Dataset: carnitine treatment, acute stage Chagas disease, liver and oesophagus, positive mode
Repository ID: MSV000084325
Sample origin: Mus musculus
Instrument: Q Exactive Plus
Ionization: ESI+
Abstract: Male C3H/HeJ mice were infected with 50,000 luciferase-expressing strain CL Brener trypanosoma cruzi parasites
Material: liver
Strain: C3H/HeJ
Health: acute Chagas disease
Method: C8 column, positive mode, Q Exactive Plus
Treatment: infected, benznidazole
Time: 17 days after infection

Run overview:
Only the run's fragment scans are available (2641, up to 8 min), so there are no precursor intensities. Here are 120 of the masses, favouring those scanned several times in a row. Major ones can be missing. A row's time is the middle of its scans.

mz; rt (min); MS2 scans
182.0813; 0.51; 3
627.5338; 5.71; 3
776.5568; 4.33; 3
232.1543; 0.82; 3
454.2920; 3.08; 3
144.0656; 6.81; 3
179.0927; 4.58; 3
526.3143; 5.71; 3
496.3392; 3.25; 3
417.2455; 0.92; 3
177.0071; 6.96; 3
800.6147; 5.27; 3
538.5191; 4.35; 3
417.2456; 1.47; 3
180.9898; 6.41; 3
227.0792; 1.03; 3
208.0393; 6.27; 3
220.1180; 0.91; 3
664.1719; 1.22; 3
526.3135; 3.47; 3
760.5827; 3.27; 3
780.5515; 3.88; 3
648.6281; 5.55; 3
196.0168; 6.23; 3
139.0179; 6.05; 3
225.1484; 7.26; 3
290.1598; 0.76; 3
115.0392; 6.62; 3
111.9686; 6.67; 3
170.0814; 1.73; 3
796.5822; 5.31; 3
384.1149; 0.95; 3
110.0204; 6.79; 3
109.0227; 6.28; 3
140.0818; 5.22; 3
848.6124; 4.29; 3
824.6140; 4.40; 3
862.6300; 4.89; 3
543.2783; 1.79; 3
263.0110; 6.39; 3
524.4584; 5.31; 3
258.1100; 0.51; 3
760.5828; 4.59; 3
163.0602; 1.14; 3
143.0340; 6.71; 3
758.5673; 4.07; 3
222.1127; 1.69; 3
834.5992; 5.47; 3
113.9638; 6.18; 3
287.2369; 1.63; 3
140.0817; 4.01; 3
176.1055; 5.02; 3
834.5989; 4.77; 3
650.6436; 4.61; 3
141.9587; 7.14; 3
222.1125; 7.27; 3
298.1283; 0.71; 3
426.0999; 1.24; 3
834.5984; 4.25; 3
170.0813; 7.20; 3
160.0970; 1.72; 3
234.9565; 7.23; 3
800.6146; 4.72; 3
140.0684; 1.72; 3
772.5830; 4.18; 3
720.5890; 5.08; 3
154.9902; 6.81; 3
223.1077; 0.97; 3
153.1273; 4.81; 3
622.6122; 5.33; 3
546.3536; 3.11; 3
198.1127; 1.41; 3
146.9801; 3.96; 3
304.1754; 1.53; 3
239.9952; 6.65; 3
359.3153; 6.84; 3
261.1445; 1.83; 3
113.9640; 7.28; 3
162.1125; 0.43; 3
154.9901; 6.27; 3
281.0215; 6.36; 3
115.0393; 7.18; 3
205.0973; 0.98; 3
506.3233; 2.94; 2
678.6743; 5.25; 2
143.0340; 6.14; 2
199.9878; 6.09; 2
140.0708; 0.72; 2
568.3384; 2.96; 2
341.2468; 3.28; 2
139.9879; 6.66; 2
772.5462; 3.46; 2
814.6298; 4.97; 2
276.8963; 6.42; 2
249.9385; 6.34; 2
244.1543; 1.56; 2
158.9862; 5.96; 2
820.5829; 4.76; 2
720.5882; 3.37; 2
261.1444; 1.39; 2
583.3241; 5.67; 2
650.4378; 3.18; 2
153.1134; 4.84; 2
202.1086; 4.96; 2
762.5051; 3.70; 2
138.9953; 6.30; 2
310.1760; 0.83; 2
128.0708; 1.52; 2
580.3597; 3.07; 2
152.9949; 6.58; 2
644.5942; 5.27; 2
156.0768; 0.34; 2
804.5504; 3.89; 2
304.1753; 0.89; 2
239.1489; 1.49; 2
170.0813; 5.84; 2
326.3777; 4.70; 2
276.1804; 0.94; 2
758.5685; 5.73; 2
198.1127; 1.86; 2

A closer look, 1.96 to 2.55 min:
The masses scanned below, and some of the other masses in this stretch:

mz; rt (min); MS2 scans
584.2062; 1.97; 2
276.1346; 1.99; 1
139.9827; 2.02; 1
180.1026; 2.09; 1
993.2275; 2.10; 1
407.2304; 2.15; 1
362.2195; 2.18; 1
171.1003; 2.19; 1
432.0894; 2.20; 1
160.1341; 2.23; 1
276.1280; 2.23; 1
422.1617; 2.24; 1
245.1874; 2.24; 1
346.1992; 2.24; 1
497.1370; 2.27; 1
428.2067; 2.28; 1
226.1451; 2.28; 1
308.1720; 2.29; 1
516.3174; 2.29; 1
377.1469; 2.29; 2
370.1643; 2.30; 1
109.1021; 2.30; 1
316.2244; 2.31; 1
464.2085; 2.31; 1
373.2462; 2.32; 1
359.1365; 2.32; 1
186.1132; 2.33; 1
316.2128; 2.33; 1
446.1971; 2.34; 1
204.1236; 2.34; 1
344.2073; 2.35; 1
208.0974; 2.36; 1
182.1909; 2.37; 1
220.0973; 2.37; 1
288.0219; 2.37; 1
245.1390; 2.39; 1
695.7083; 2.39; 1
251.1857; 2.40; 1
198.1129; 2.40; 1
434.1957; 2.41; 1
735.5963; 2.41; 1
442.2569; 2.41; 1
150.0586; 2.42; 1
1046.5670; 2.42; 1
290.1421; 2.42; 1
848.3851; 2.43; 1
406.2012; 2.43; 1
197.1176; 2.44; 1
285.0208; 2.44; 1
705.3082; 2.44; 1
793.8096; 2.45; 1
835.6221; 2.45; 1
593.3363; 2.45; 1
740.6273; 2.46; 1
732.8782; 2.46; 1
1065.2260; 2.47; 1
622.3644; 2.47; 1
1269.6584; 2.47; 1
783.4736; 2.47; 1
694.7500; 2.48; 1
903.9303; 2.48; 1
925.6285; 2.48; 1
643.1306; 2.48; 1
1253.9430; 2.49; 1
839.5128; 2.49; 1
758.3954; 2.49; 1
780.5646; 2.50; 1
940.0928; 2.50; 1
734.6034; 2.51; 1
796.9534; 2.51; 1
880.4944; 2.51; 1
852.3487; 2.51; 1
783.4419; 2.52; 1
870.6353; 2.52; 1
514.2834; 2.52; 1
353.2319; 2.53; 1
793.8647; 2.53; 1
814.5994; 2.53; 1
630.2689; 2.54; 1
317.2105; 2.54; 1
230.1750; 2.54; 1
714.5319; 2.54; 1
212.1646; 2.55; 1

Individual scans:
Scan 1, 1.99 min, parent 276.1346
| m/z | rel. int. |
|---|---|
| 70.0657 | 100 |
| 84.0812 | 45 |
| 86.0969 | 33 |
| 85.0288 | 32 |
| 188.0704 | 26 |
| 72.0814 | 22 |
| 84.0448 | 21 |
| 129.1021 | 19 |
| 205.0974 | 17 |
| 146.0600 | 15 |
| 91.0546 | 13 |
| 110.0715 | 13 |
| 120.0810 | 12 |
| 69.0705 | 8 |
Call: Tentative composition C14H18N3O3+. This spectrum alone may not be enough to confirm it.
Annotated peaks:
205.0974 C11H13N2O2+ loss of C3H5NO
188.0704 C11H10NO2+ loss of C3H8N2O
146.0600 C9H8NO+
129.1021 C6H13N2O+
120.0810 C8H10N+
110.0715 C5H8N3+
91.0546 C7H7+
86.0969 C5H12N+
85.0288 C4H5O2+
84.0812 C5H10N+
84.0448 C4H6NO+
72.0814 C4H10N+
70.0657 C4H8N+
69.0705 C5H9+

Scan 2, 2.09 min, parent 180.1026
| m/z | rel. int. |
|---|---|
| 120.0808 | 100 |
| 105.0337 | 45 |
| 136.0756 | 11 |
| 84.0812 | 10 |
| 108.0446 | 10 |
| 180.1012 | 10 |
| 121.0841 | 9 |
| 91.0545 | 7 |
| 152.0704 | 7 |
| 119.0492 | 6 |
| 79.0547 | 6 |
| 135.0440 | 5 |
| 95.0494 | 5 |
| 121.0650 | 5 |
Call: C10H14NO2+; most likely C10H13NO2 as [M+H]+. No structure assigned.
Structure candidates for C10H13NO2 [M+H]+, most likely first:
Methyl l-phenylalaninate, COC(=O)C(N)Cc1ccccc1, p=0.26
not listed, p=0.74
Annotated peaks:
180.1012 precursor
152.0704 C8H10NO2+ loss of C2H4
136.0756 C8H10NO+ loss of C2H4O
135.0440 C8H7O2+ loss of C2H7N
121.0650 C8H9O+ loss of C2H5NO
120.0808 C8H10N+ loss of C2H4O2
119.0492 C8H7O+ loss of C2H7NO
108.0446 C6H6NO+ loss of C4H8O
105.0337 C7H5O+ loss of C3H9NO
95.0494 C6H7O+ loss of C4H7NO
91.0545 C7H7+ loss of C3H7NO2
84.0812 C5H10N+ loss of C5H4O2
79.0547 C6H7+

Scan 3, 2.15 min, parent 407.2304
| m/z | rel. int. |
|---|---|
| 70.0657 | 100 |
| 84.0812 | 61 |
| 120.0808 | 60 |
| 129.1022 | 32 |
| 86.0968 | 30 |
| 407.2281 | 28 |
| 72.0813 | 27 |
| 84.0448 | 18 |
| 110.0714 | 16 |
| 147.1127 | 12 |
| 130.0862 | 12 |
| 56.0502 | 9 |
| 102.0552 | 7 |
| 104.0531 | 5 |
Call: C20H31N4O5+; most likely C20H30N4O5 as [M+H]+. No structure assigned.
Structure candidates for C20H30N4O5 [M+H]+, most likely first:
CC(=O)NC(C)C(=O)NC(Cc1ccccc1)C(=O)NC(CCCCN)C(=O)O (in silico), p=0.18
NCCCCC(NC(=O)C(Cc1ccccc1)NC(=O)C1CC(O)CN1)C(=O)O (in silico), p=0.03
not listed, p=0.79
Annotated peaks:
407.2281 precursor
147.1127 C6H15N2O2+
130.0862 C6H12NO2+
129.1022 C6H13N2O+
120.0808 C8H10N+
110.0714 C5H8N3+
102.0552 C4H8NO2+
86.0968 C5H12N+
84.0812 C5H10N+
84.0448 C4H6NO+
72.0813 C4H10N+
70.0657 C4H8N+
56.0502 C3H6N+

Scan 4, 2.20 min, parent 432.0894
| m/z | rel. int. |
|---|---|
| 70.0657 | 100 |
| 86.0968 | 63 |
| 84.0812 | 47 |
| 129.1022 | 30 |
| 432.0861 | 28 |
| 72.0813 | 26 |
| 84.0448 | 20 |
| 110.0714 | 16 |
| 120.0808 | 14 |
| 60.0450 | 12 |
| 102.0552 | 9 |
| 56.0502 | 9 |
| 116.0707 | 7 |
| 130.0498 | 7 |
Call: Small ions: 130.0498 C5H8NO3+, 120.0808 C8H10N+, 116.0707 C5H10NO2+, 110.0714 C5H8N3+, 102.0552 C4H8NO2+, 86.0968 C5H12N+, 84.0812 C5H10N+, 84.0448 C4H6NO+, 72.0813 C4H10N+, 70.0657 C4H8N+, 60.0450 C2H6NO+, 56.0502 C3H6N+. Often a marker: 110.0714 (histidine immonium), 86.0968 (leucine or isoleucine immonium), 84.0812 (lysine or pipecolate immonium); isomers are possible. Ranked ion formulas (unconfirmed): C16H22N3O7S2+, score 0.31. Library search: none.

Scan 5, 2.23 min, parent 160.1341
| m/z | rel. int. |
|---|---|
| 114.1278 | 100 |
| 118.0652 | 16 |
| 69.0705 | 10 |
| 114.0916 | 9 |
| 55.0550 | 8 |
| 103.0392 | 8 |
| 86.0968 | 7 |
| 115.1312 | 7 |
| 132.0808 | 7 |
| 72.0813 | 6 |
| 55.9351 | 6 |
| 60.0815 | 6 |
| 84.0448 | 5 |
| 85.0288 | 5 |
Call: Composition C8H18NO2+; not identified further.
Annotated peaks:
114.1278 C7H16N+ loss of CH2O2
114.0916 C6H12NO+ loss of C2H6O
86.0968 C5H12N+ loss of C3H6O2
85.0288 C4H5O2+
84.0448 C4H6NO+
72.0813 C4H10N+ loss of C4H8O2
69.0705 C5H9+ loss of C3H9NO2
60.0815 C3H10N+
55.0550 C4H7+

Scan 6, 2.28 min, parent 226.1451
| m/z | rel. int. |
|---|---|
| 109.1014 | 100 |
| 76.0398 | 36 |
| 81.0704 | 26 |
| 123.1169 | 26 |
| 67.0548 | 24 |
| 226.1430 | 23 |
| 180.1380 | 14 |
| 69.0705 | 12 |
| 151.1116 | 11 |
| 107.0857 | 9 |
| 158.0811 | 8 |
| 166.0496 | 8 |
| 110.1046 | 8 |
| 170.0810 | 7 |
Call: Composition C12H20NO3+; not identified further.
Annotated peaks:
226.1430 precursor
180.1380 C11H18NO+ loss of CH2O2
170.0810 C8H12NO3+ loss of C4H8
158.0811 C7H12NO3+ loss of C5H8
151.1116 C10H15O+ loss of C2H5NO2
123.1169 C9H15+
109.1014 C8H13+
107.0857 C8H11+
81.0704 C6H9+
76.0398 C2H6NO2+
69.0705 C5H9+
67.0548 C5H7+

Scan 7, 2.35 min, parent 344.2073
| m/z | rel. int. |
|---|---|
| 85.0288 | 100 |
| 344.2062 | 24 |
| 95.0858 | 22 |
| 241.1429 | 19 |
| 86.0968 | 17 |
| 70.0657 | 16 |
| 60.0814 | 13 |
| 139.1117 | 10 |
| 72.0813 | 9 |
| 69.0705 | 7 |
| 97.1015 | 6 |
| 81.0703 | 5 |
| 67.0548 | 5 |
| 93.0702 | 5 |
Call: Fragments are those of a acylcarnitine. Mass fits CAR 10:2;O2, C17H29NO6, as [M+H]+. Only the carbons, unsaturation and extra oxygens of the chain are known.
Annotated peaks:
344.2062 precursor
241.1429 C13H21O4+
139.1117 C9H15O+
97.1015 C7H13+
95.0858 C7H11+
93.0702 C7H9+
86.0968 C5H12N+
85.0288 C4H5O2+
81.0703 C6H9+
72.0813 C4H10N+
70.0657 C4H8N+
69.0705 C5H9+
67.0548 C5H7+
60.0814 C3H10N+

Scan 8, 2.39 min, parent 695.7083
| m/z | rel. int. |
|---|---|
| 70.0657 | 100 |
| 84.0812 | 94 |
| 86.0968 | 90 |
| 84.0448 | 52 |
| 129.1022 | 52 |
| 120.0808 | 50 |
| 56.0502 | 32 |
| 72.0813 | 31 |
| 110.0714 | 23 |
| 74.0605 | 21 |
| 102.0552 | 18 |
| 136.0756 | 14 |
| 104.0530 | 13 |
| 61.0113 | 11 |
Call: Small ions: 120.0808 C8H10N+, 110.0714 C5H8N3+, 102.0552 C4H8NO2+, 86.0968 C5H12N+, 84.0812 C5H10N+, 84.0448 C4H6NO+, 74.0605 C3H8NO+, 72.0813 C4H10N+, 70.0657 C4H8N+, 56.0502 C3H6N+. Often a marker: 120.0808 (phenylalanine immonium), 110.0714 (histidine immonium), 86.0968 (leucine or isoleucine immonium); isomers are possible. No confident formula. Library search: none.

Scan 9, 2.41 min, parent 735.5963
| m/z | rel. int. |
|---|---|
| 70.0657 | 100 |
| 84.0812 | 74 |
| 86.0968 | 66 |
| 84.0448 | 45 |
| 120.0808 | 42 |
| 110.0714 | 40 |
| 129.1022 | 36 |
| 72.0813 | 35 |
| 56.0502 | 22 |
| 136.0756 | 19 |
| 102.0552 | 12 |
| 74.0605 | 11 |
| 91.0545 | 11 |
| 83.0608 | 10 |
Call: Small ions: 120.0808 C8H10N+, 110.0714 C5H8N3+, 102.0552 C4H8NO2+, 91.0545 C7H7+, 86.0968 C5H12N+, 84.0812 C5H10N+, 84.0448 C4H6NO+, 83.0608 C4H7N2+, 74.0605 C3H8NO+, 72.0813 C4H10N+, 70.0657 C4H8N+, 56.0502 C3H6N+. Often a marker: 120.0808 (phenylalanine immonium), 110.0714 (histidine immonium), 86.0968 (leucine or isoleucine immonium); isomers are possible. No confident formula. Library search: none.

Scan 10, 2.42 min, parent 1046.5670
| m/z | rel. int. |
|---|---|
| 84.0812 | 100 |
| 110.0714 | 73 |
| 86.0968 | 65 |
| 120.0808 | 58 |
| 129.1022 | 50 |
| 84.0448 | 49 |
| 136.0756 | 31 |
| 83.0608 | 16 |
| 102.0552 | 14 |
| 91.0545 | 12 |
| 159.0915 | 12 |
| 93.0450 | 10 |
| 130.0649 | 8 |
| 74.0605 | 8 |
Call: Small ions: 159.0915 C10H11N2+, 130.0649 C9H8N+, 120.0808 C8H10N+, 110.0714 C5H8N3+, 102.0552 C4H8NO2+, 93.0450 C5H5N2+, 91.0545 C7H7+, 86.0968 C5H12N+, 84.0812 C5H10N+, 84.0448 C4H6NO+, 83.0608 C4H7N2+, 74.0605 C3H8NO+. Often a marker: 120.0808 (phenylalanine immonium), 110.0714 (histidine immonium), 86.0968 (leucine or isoleucine immonium); isomers are possible. No confident formula. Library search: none.

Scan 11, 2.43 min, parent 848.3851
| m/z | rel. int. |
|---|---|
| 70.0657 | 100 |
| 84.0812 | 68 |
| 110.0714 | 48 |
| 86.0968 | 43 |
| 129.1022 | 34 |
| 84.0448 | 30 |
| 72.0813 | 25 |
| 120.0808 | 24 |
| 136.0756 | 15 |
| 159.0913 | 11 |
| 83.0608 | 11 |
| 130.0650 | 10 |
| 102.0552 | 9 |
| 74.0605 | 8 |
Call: Small ions: 159.0913 C10H11N2+, 130.0650 C9H8N+, 120.0808 C8H10N+, 110.0714 C5H8N3+, 102.0552 C4H8NO2+, 86.0968 C5H12N+, 84.0812 C5H10N+, 84.0448 C4H6NO+, 83.0608 C4H7N2+, 74.0605 C3H8NO+, 72.0813 C4H10N+, 70.0657 C4H8N+. Often a marker: 120.0808 (phenylalanine immonium), 110.0714 (histidine immonium), 86.0968 (leucine or isoleucine immonium); isomers are possible. No confident formula. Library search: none.

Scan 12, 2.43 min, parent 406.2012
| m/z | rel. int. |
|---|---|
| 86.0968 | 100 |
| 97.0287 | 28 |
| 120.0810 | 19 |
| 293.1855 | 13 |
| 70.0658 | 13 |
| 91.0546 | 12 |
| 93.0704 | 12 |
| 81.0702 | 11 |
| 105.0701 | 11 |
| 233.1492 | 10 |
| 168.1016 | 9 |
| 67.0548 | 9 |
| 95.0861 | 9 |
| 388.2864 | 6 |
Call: Tentative composition C17H32N3O6S+. A better scan would help confirm this.
Structure candidates for C17H31N3O6S [M+H]+, most likely first:
COC(=O)C(CO)NC(=O)C(CC(C)C)NC(=O)C(CCSC)NC(C)=O (in silico), p=0.11
not listed, p=0.89
Annotated peaks:
293.1855 C16H25N2O3+
233.1492 C10H21N2O4+
168.1016 C9H14NO2+
120.0810 C8H10N+
105.0701 C8H9+
97.0287 C5H5O2+
95.0861 C7H11+
93.0704 C7H9+
91.0546 C7H7+
86.0968 C5H12N+
81.0702 C6H9+
70.0658 C4H8N+
67.0548 C5H7+

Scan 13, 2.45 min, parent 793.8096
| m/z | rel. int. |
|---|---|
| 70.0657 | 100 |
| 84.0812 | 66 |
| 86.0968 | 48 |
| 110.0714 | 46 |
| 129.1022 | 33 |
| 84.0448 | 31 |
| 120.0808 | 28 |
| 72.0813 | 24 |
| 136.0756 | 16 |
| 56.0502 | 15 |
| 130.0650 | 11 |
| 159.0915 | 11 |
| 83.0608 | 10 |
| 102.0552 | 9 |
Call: Small ions: 159.0915 C10H11N2+, 130.0650 C9H8N+, 120.0808 C8H10N+, 110.0714 C5H8N3+, 102.0552 C4H8NO2+, 86.0968 C5H12N+, 84.0812 C5H10N+, 84.0448 C4H6NO+, 83.0608 C4H7N2+, 72.0813 C4H10N+, 70.0657 C4H8N+, 56.0502 C3H6N+. Often a marker: 120.0808 (phenylalanine immonium), 110.0714 (histidine immonium), 86.0968 (leucine or isoleucine immonium); isomers are possible. No confident formula. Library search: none.

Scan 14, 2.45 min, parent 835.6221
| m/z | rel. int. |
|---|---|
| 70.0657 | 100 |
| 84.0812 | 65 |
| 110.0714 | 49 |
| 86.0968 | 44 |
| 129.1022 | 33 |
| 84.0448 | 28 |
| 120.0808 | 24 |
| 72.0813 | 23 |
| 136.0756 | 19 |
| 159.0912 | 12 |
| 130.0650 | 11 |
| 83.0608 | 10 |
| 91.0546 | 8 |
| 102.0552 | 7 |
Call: Small ions: 159.0912 C10H11N2+, 130.0650 C9H8N+, 120.0808 C8H10N+, 110.0714 C5H8N3+, 102.0552 C4H8NO2+, 91.0546 C7H7+, 86.0968 C5H12N+, 84.0812 C5H10N+, 84.0448 C4H6NO+, 83.0608 C4H7N2+, 72.0813 C4H10N+, 70.0657 C4H8N+. Often a marker: 120.0808 (phenylalanine immonium), 110.0714 (histidine immonium), 86.0968 (leucine or isoleucine immonium); isomers are possible. No confident formula. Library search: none.

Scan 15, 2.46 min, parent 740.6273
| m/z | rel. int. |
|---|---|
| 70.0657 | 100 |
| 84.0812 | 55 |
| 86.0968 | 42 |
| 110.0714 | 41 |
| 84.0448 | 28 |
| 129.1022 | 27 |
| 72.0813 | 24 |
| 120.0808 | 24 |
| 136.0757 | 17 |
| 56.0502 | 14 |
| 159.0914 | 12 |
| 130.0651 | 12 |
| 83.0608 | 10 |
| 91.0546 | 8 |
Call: Small ions: 159.0914 C10H11N2+, 130.0651 C9H8N+, 120.0808 C8H10N+, 110.0714 C5H8N3+, 91.0546 C7H7+, 86.0968 C5H12N+, 84.0812 C5H10N+, 84.0448 C4H6NO+, 83.0608 C4H7N2+, 72.0813 C4H10N+, 70.0657 C4H8N+, 56.0502 C3H6N+. Often a marker: 120.0808 (phenylalanine immonium), 110.0714 (histidine immonium), 86.0968 (leucine or isoleucine immonium); isomers are possible. No confident formula. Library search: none.

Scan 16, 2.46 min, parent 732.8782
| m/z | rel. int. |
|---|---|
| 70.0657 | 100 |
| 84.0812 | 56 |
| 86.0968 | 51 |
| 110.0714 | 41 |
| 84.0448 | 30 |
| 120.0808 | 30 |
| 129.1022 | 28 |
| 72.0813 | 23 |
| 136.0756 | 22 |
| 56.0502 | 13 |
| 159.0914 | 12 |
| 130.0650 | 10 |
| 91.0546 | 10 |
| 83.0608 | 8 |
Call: Small ions: 159.0914 C10H11N2+, 130.0650 C9H8N+, 120.0808 C8H10N+, 110.0714 C5H8N3+, 91.0546 C7H7+, 86.0968 C5H12N+, 84.0812 C5H10N+, 84.0448 C4H6NO+, 83.0608 C4H7N2+, 72.0813 C4H10N+, 70.0657 C4H8N+, 56.0502 C3H6N+. Often a marker: 120.0808 (phenylalanine immonium), 110.0714 (histidine immonium), 86.0968 (leucine or isoleucine immonium); isomers are possible. No confident formula. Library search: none.

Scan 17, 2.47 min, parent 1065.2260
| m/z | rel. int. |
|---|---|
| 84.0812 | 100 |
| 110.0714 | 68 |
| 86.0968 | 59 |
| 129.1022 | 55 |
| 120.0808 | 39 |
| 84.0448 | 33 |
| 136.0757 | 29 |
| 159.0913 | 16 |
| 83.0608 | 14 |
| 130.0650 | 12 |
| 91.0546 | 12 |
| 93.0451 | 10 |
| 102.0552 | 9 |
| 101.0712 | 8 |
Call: Small ions: 159.0913 C10H11N2+, 130.0650 C9H8N+, 120.0808 C8H10N+, 110.0714 C5H8N3+, 102.0552 C4H8NO2+, 101.0712 C4H9N2O+, 93.0451 C5H5N2+, 91.0546 C7H7+, 86.0968 C5H12N+, 84.0812 C5H10N+, 84.0448 C4H6NO+, 83.0608 C4H7N2+. Often a marker: 159.0913 (tryptophan immonium), 120.0808 (phenylalanine immonium), 110.0714 (histidine immonium); isomers are possible. No confident formula. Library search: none.

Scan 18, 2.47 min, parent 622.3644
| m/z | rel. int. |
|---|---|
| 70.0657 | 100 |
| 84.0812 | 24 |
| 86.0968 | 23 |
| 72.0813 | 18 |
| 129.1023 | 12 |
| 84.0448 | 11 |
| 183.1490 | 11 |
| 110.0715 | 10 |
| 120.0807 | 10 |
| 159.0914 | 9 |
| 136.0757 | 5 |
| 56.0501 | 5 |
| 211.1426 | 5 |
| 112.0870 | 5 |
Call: Small ions: 159.0914 C10H11N2+, 120.0807 C8H10N+, 110.0715 C5H8N3+, 86.0968 C5H12N+, 84.0812 C5H10N+, 84.0448 C4H6NO+, 72.0813 C4H10N+, 70.0657 C4H8N+. Often a marker: 84.0812 (lysine or pipecolate immonium), 70.0657 (proline immonium); isomers are possible. No confident formula. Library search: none.

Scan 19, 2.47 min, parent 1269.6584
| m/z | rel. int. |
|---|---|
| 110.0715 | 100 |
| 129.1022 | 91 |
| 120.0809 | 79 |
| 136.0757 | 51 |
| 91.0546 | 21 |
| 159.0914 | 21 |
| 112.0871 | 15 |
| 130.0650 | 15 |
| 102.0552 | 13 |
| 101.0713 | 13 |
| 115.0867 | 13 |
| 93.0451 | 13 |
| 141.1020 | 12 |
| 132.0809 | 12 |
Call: Small ions: 159.0914 C10H11N2+, 132.0809 C9H10N+, 130.0650 C9H8N+, 120.0809 C8H10N+, 115.0867 C5H11N2O+, 112.0871 C5H10N3+, 110.0715 C5H8N3+, 102.0552 C4H8NO2+, 101.0713 C4H9N2O+, 93.0451 C5H5N2+, 91.0546 C7H7+. Often a marker: 159.0914 (tryptophan immonium), 120.0809 (phenylalanine immonium), 110.0715 (histidine immonium); isomers are possible. No confident formula. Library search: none.

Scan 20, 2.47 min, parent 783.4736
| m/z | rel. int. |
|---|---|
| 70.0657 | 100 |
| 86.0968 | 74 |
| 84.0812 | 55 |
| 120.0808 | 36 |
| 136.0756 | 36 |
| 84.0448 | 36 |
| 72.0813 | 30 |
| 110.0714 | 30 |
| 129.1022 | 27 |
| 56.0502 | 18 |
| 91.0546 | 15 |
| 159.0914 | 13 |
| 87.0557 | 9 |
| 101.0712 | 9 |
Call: Small ions: 159.0914 C10H11N2+, 120.0808 C8H10N+, 110.0714 C5H8N3+, 101.0712 C4H9N2O+, 91.0546 C7H7+, 87.0557 C3H7N2O+, 86.0968 C5H12N+, 84.0812 C5H10N+, 84.0448 C4H6NO+, 72.0813 C4H10N+, 70.0657 C4H8N+, 56.0502 C3H6N+. Often a marker: 120.0808 (phenylalanine immonium), 110.0714 (histidine immonium), 91.0546 (benzyl or tropylium); isomers are possible. No confident formula. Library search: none.

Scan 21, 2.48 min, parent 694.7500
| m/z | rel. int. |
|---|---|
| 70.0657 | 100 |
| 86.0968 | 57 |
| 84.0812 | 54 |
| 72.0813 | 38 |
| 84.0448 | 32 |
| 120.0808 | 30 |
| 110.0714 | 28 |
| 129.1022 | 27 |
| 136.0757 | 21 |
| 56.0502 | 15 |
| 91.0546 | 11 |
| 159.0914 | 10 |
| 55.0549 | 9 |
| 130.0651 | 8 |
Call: Small ions: 159.0914 C10H11N2+, 130.0651 C9H8N+, 120.0808 C8H10N+, 110.0714 C5H8N3+, 91.0546 C7H7+, 86.0968 C5H12N+, 84.0812 C5H10N+, 84.0448 C4H6NO+, 72.0813 C4H10N+, 70.0657 C4H8N+, 56.0502 C3H6N+, 55.0549 C4H7+. Often a marker: 120.0808 (phenylalanine immonium), 110.0714 (histidine immonium), 86.0968 (leucine or isoleucine immonium); isomers are possible. No confident formula. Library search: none.

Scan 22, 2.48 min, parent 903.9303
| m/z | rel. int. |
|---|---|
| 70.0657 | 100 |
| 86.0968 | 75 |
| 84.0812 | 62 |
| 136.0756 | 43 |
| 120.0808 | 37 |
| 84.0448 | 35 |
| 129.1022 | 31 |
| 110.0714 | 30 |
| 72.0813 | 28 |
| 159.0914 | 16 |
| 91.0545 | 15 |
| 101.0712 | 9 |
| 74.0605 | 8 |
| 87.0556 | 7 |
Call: Small ions: 159.0914 C10H11N2+, 120.0808 C8H10N+, 110.0714 C5H8N3+, 101.0712 C4H9N2O+, 91.0545 C7H7+, 87.0556 C3H7N2O+, 86.0968 C5H12N+, 84.0812 C5H10N+, 84.0448 C4H6NO+, 74.0605 C3H8NO+, 72.0813 C4H10N+, 70.0657 C4H8N+. Often a marker: 159.0914 (tryptophan immonium), 120.0808 (phenylalanine immonium), 110.0714 (histidine immonium); isomers are possible. No confident formula. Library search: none.

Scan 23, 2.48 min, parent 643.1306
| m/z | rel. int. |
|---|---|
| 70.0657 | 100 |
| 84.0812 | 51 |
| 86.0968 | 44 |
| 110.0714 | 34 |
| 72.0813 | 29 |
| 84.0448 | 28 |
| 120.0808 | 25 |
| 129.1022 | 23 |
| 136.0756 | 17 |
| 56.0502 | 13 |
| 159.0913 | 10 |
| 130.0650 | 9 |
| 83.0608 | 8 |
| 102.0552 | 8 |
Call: Small ions: 159.0913 C10H11N2+, 130.0650 C9H8N+, 120.0808 C8H10N+, 110.0714 C5H8N3+, 102.0552 C4H8NO2+, 86.0968 C5H12N+, 84.0812 C5H10N+, 84.0448 C4H6NO+, 83.0608 C4H7N2+, 72.0813 C4H10N+, 70.0657 C4H8N+, 56.0502 C3H6N+. Often a marker: 120.0808 (phenylalanine immonium), 110.0714 (histidine immonium), 86.0968 (leucine or isoleucine immonium); isomers are possible. No confident formula. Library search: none.

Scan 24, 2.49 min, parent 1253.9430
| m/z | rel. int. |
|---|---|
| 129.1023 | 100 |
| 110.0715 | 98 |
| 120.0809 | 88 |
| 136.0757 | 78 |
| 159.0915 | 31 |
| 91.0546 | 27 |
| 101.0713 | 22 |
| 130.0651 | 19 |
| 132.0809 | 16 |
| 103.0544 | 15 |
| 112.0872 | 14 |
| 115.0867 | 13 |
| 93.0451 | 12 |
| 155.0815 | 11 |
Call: Small ions: 159.0915 C10H11N2+, 132.0809 C9H10N+, 130.0651 C9H8N+, 120.0809 C8H10N+, 115.0867 C5H11N2O+, 112.0872 C5H10N3+, 110.0715 C5H8N3+, 103.0544 C8H7+, 101.0713 C4H9N2O+, 93.0451 C5H5N2+, 91.0546 C7H7+. Often a marker: 159.0915 (tryptophan immonium), 130.0651 (indole methylene), 120.0809 (phenylalanine immonium); isomers are possible. No confident formula. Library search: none.

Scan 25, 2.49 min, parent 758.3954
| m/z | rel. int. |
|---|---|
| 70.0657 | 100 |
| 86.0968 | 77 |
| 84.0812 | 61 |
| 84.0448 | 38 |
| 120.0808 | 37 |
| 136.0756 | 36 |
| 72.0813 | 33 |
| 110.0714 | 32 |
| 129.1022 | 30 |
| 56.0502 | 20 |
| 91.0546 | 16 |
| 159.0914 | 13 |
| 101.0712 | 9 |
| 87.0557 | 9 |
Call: Small ions: 159.0914 C10H11N2+, 120.0808 C8H10N+, 110.0714 C5H8N3+, 101.0712 C4H9N2O+, 91.0546 C7H7+, 87.0557 C3H7N2O+, 86.0968 C5H12N+, 84.0812 C5H10N+, 84.0448 C4H6NO+, 72.0813 C4H10N+, 70.0657 C4H8N+, 56.0502 C3H6N+. Often a marker: 120.0808 (phenylalanine immonium), 110.0714 (histidine immonium), 91.0546 (benzyl or tropylium); isomers are possible. No confident formula. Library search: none.

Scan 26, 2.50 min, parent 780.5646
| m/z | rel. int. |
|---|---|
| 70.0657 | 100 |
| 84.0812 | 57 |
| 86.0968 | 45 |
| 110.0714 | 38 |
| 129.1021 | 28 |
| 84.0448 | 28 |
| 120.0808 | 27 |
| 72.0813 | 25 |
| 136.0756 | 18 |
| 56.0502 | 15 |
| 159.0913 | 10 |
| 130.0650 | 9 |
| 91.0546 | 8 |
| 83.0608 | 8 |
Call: Small ions: 159.0913 C10H11N2+, 130.0650 C9H8N+, 120.0808 C8H10N+, 110.0714 C5H8N3+, 91.0546 C7H7+, 86.0968 C5H12N+, 84.0812 C5H10N+, 84.0448 C4H6NO+, 83.0608 C4H7N2+, 72.0813 C4H10N+, 70.0657 C4H8N+, 56.0502 C3H6N+. Often a marker: 120.0808 (phenylalanine immonium), 110.0714 (histidine immonium), 86.0968 (leucine or isoleucine immonium); isomers are possible. No confident formula. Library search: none.

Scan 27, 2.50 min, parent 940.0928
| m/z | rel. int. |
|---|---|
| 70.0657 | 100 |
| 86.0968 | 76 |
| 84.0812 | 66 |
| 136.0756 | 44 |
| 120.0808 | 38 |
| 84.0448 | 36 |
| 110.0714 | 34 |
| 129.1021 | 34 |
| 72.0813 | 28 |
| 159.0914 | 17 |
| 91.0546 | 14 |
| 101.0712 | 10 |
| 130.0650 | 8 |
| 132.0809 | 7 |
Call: Small ions: 159.0914 C10H11N2+, 132.0809 C9H10N+, 130.0650 C9H8N+, 120.0808 C8H10N+, 110.0714 C5H8N3+, 101.0712 C4H9N2O+, 91.0546 C7H7+, 86.0968 C5H12N+, 84.0812 C5H10N+, 84.0448 C4H6NO+, 72.0813 C4H10N+, 70.0657 C4H8N+. Often a marker: 159.0914 (tryptophan immonium), 120.0808 (phenylalanine immonium), 110.0714 (histidine immonium); isomers are possible. No confident formula. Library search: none.

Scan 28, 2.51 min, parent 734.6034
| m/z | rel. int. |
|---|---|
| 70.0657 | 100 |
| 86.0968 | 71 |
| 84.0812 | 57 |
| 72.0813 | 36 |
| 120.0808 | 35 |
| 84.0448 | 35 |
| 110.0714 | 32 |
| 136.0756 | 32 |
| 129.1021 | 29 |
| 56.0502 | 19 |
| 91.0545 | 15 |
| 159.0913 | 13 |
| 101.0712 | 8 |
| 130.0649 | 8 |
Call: Small ions: 159.0913 C10H11N2+, 130.0649 C9H8N+, 120.0808 C8H10N+, 110.0714 C5H8N3+, 101.0712 C4H9N2O+, 91.0545 C7H7+, 86.0968 C5H12N+, 84.0812 C5H10N+, 84.0448 C4H6NO+, 72.0813 C4H10N+, 70.0657 C4H8N+, 56.0502 C3H6N+. Often a marker: 120.0808 (phenylalanine immonium), 110.0714 (histidine immonium), 86.0968 (leucine or isoleucine immonium); isomers are possible. No confident formula. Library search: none.

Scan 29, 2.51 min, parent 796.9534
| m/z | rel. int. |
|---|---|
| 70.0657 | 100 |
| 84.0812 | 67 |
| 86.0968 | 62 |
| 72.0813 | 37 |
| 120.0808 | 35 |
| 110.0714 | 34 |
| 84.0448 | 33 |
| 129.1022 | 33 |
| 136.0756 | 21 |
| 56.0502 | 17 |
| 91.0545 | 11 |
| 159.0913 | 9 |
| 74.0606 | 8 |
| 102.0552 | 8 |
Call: Small ions: 159.0913 C10H11N2+, 120.0808 C8H10N+, 110.0714 C5H8N3+, 102.0552 C4H8NO2+, 91.0545 C7H7+, 86.0968 C5H12N+, 84.0812 C5H10N+, 84.0448 C4H6NO+, 74.0606 C3H8NO+, 72.0813 C4H10N+, 70.0657 C4H8N+, 56.0502 C3H6N+. Often a marker: 120.0808 (phenylalanine immonium), 110.0714 (histidine immonium), 86.0968 (leucine or isoleucine immonium); isomers are possible. No confident formula. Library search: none.

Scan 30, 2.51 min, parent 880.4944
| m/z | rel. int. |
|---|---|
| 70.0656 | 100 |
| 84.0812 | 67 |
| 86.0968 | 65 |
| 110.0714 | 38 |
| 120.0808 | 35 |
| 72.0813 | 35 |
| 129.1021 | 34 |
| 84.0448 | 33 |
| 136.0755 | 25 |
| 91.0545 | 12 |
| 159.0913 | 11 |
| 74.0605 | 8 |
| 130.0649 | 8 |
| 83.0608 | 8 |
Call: Small ions: 159.0913 C10H11N2+, 130.0649 C9H8N+, 120.0808 C8H10N+, 110.0714 C5H8N3+, 91.0545 C7H7+, 86.0968 C5H12N+, 84.0812 C5H10N+, 84.0448 C4H6NO+, 83.0608 C4H7N2+, 74.0605 C3H8NO+, 72.0813 C4H10N+, 70.0656 C4H8N+. Often a marker: 120.0808 (phenylalanine immonium), 110.0714 (histidine immonium), 86.0968 (leucine or isoleucine immonium); isomers are possible. No confident formula. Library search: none.

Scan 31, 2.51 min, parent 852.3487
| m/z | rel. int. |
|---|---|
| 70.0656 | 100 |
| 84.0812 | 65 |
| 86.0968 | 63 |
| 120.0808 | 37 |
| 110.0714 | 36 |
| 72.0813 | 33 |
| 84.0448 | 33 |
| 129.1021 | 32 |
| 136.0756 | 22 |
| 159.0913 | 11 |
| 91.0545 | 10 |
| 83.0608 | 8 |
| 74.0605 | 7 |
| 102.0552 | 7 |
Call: Small ions: 159.0913 C10H11N2+, 120.0808 C8H10N+, 110.0714 C5H8N3+, 102.0552 C4H8NO2+, 91.0545 C7H7+, 86.0968 C5H12N+, 84.0812 C5H10N+, 84.0448 C4H6NO+, 83.0608 C4H7N2+, 74.0605 C3H8NO+, 72.0813 C4H10N+, 70.0656 C4H8N+. Often a marker: 120.0808 (phenylalanine immonium), 110.0714 (histidine immonium), 86.0968 (leucine or isoleucine immonium); isomers are possible. No confident formula. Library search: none.

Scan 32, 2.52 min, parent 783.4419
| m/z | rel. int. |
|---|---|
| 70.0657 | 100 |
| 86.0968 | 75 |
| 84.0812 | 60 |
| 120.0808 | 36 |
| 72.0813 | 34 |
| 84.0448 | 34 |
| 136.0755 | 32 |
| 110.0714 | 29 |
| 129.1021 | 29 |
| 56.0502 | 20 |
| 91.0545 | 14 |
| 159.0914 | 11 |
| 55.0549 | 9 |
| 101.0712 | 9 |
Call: Small ions: 159.0914 C10H11N2+, 120.0808 C8H10N+, 110.0714 C5H8N3+, 101.0712 C4H9N2O+, 91.0545 C7H7+, 86.0968 C5H12N+, 84.0812 C5H10N+, 84.0448 C4H6NO+, 72.0813 C4H10N+, 70.0657 C4H8N+, 56.0502 C3H6N+, 55.0549 C4H7+. Often a marker: 120.0808 (phenylalanine immonium), 110.0714 (histidine immonium), 86.0968 (leucine or isoleucine immonium); isomers are possible. No confident formula. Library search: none.

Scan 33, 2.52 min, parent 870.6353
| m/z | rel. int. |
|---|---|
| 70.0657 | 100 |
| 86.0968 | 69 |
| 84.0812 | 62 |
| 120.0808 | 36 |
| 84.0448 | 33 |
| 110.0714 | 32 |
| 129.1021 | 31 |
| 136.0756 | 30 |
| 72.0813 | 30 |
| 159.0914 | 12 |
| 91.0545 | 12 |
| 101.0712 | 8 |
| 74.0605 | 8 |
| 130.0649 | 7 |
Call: Small ions: 159.0914 C10H11N2+, 130.0649 C9H8N+, 120.0808 C8H10N+, 110.0714 C5H8N3+, 101.0712 C4H9N2O+, 91.0545 C7H7+, 86.0968 C5H12N+, 84.0812 C5H10N+, 84.0448 C4H6NO+, 74.0605 C3H8NO+, 72.0813 C4H10N+, 70.0657 C4H8N+. Often a marker: 120.0808 (phenylalanine immonium), 110.0714 (histidine immonium), 86.0968 (leucine or isoleucine immonium); isomers are possible. No confident formula. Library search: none.

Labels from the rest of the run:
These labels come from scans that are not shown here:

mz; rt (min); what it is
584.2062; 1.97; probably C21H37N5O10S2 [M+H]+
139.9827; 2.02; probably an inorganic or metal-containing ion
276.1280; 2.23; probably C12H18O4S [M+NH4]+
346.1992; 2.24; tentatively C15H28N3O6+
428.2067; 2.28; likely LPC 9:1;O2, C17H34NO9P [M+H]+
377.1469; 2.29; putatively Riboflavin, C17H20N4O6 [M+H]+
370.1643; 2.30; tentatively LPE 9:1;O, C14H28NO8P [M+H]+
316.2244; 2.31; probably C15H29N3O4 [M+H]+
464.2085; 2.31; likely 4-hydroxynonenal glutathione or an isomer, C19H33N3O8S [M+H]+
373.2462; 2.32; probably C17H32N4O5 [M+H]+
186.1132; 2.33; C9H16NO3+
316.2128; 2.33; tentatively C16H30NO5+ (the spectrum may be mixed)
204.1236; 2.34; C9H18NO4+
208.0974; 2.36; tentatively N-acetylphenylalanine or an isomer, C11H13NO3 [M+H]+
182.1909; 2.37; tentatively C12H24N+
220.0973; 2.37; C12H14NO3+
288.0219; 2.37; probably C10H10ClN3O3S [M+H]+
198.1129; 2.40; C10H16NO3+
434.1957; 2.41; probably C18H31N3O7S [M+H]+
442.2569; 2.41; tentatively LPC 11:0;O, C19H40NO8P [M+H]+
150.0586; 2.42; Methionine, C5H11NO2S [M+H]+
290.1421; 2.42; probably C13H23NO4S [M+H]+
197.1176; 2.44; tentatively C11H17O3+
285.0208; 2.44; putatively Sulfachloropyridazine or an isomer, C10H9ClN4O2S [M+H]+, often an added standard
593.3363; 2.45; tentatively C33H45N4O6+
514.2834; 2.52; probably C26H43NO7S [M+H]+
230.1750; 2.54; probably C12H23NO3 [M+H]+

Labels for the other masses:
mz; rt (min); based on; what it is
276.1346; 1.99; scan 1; tentatively C14H18N3O3+
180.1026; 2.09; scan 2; probably C10H13NO2 [M+H]+
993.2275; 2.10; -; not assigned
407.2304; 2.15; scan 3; probably C20H30N4O5 [M+H]+
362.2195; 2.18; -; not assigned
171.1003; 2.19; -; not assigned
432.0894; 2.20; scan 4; not assigned
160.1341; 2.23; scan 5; C8H18NO2+
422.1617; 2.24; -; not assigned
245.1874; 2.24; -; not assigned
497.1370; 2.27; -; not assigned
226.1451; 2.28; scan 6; C12H20NO3+
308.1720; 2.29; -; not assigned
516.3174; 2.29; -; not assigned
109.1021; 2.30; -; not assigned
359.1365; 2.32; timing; probably [M+H-H2O]+ of the molecule that gives 377.1469 (putatively Riboflavin)
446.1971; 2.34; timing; probably [M+H-H2O]+ of the molecule that gives 464.2085 (likely 4-hydroxynonenal glutathione or an isomer)
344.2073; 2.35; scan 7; CAR 10:2;O2, C17H29NO6 [M+H]+
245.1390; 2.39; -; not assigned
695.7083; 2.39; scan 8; not assigned
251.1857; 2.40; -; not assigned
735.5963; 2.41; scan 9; not assigned
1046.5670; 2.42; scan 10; not assigned
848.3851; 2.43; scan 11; not assigned
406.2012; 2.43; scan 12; tentatively C17H32N3O6S+
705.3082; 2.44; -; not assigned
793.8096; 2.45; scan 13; not assigned
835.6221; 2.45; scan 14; not assigned
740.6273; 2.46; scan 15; not assigned
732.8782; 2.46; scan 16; not assigned
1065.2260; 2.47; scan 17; not assigned
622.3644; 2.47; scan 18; not assigned
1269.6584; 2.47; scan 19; not assigned
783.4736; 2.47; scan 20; not assigned
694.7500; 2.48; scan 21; not assigned
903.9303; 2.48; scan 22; not assigned
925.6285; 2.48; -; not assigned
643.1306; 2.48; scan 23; not assigned
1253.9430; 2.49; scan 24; not assigned
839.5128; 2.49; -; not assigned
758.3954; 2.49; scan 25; not assigned
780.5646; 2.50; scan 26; not assigned
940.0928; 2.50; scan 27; not assigned
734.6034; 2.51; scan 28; not assigned
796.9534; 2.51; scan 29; not assigned
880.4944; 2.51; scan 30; not assigned
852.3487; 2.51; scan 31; not assigned
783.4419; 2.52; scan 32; not assigned
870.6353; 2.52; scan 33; not assigned
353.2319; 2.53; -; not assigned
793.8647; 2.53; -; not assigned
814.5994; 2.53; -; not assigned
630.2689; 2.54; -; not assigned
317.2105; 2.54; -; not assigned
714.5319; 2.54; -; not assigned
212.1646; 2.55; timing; probably [M+H-H2O]+ of the molecule that gives 230.1750 (C12H23NO3)

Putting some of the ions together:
- At 2.29 min, 2 masses probably come from one molecule, putatively Riboflavin (C17H20N4O6): 377.1469 [M+H]+ and 359.1365 [M+H-H2O]+.
- At 2.31 min, 2 masses probably come from one molecule, likely 4-hydroxynonenal glutathione or an isomer (C19H33N3O8S): 464.2085 [M+H]+ and 446.1971 [M+H-H2O]+.
- At 2.54 min, 2 masses probably come from one molecule, C12H23NO3: 230.1750 [M+H]+ and 212.1646 [M+H-H2O]+.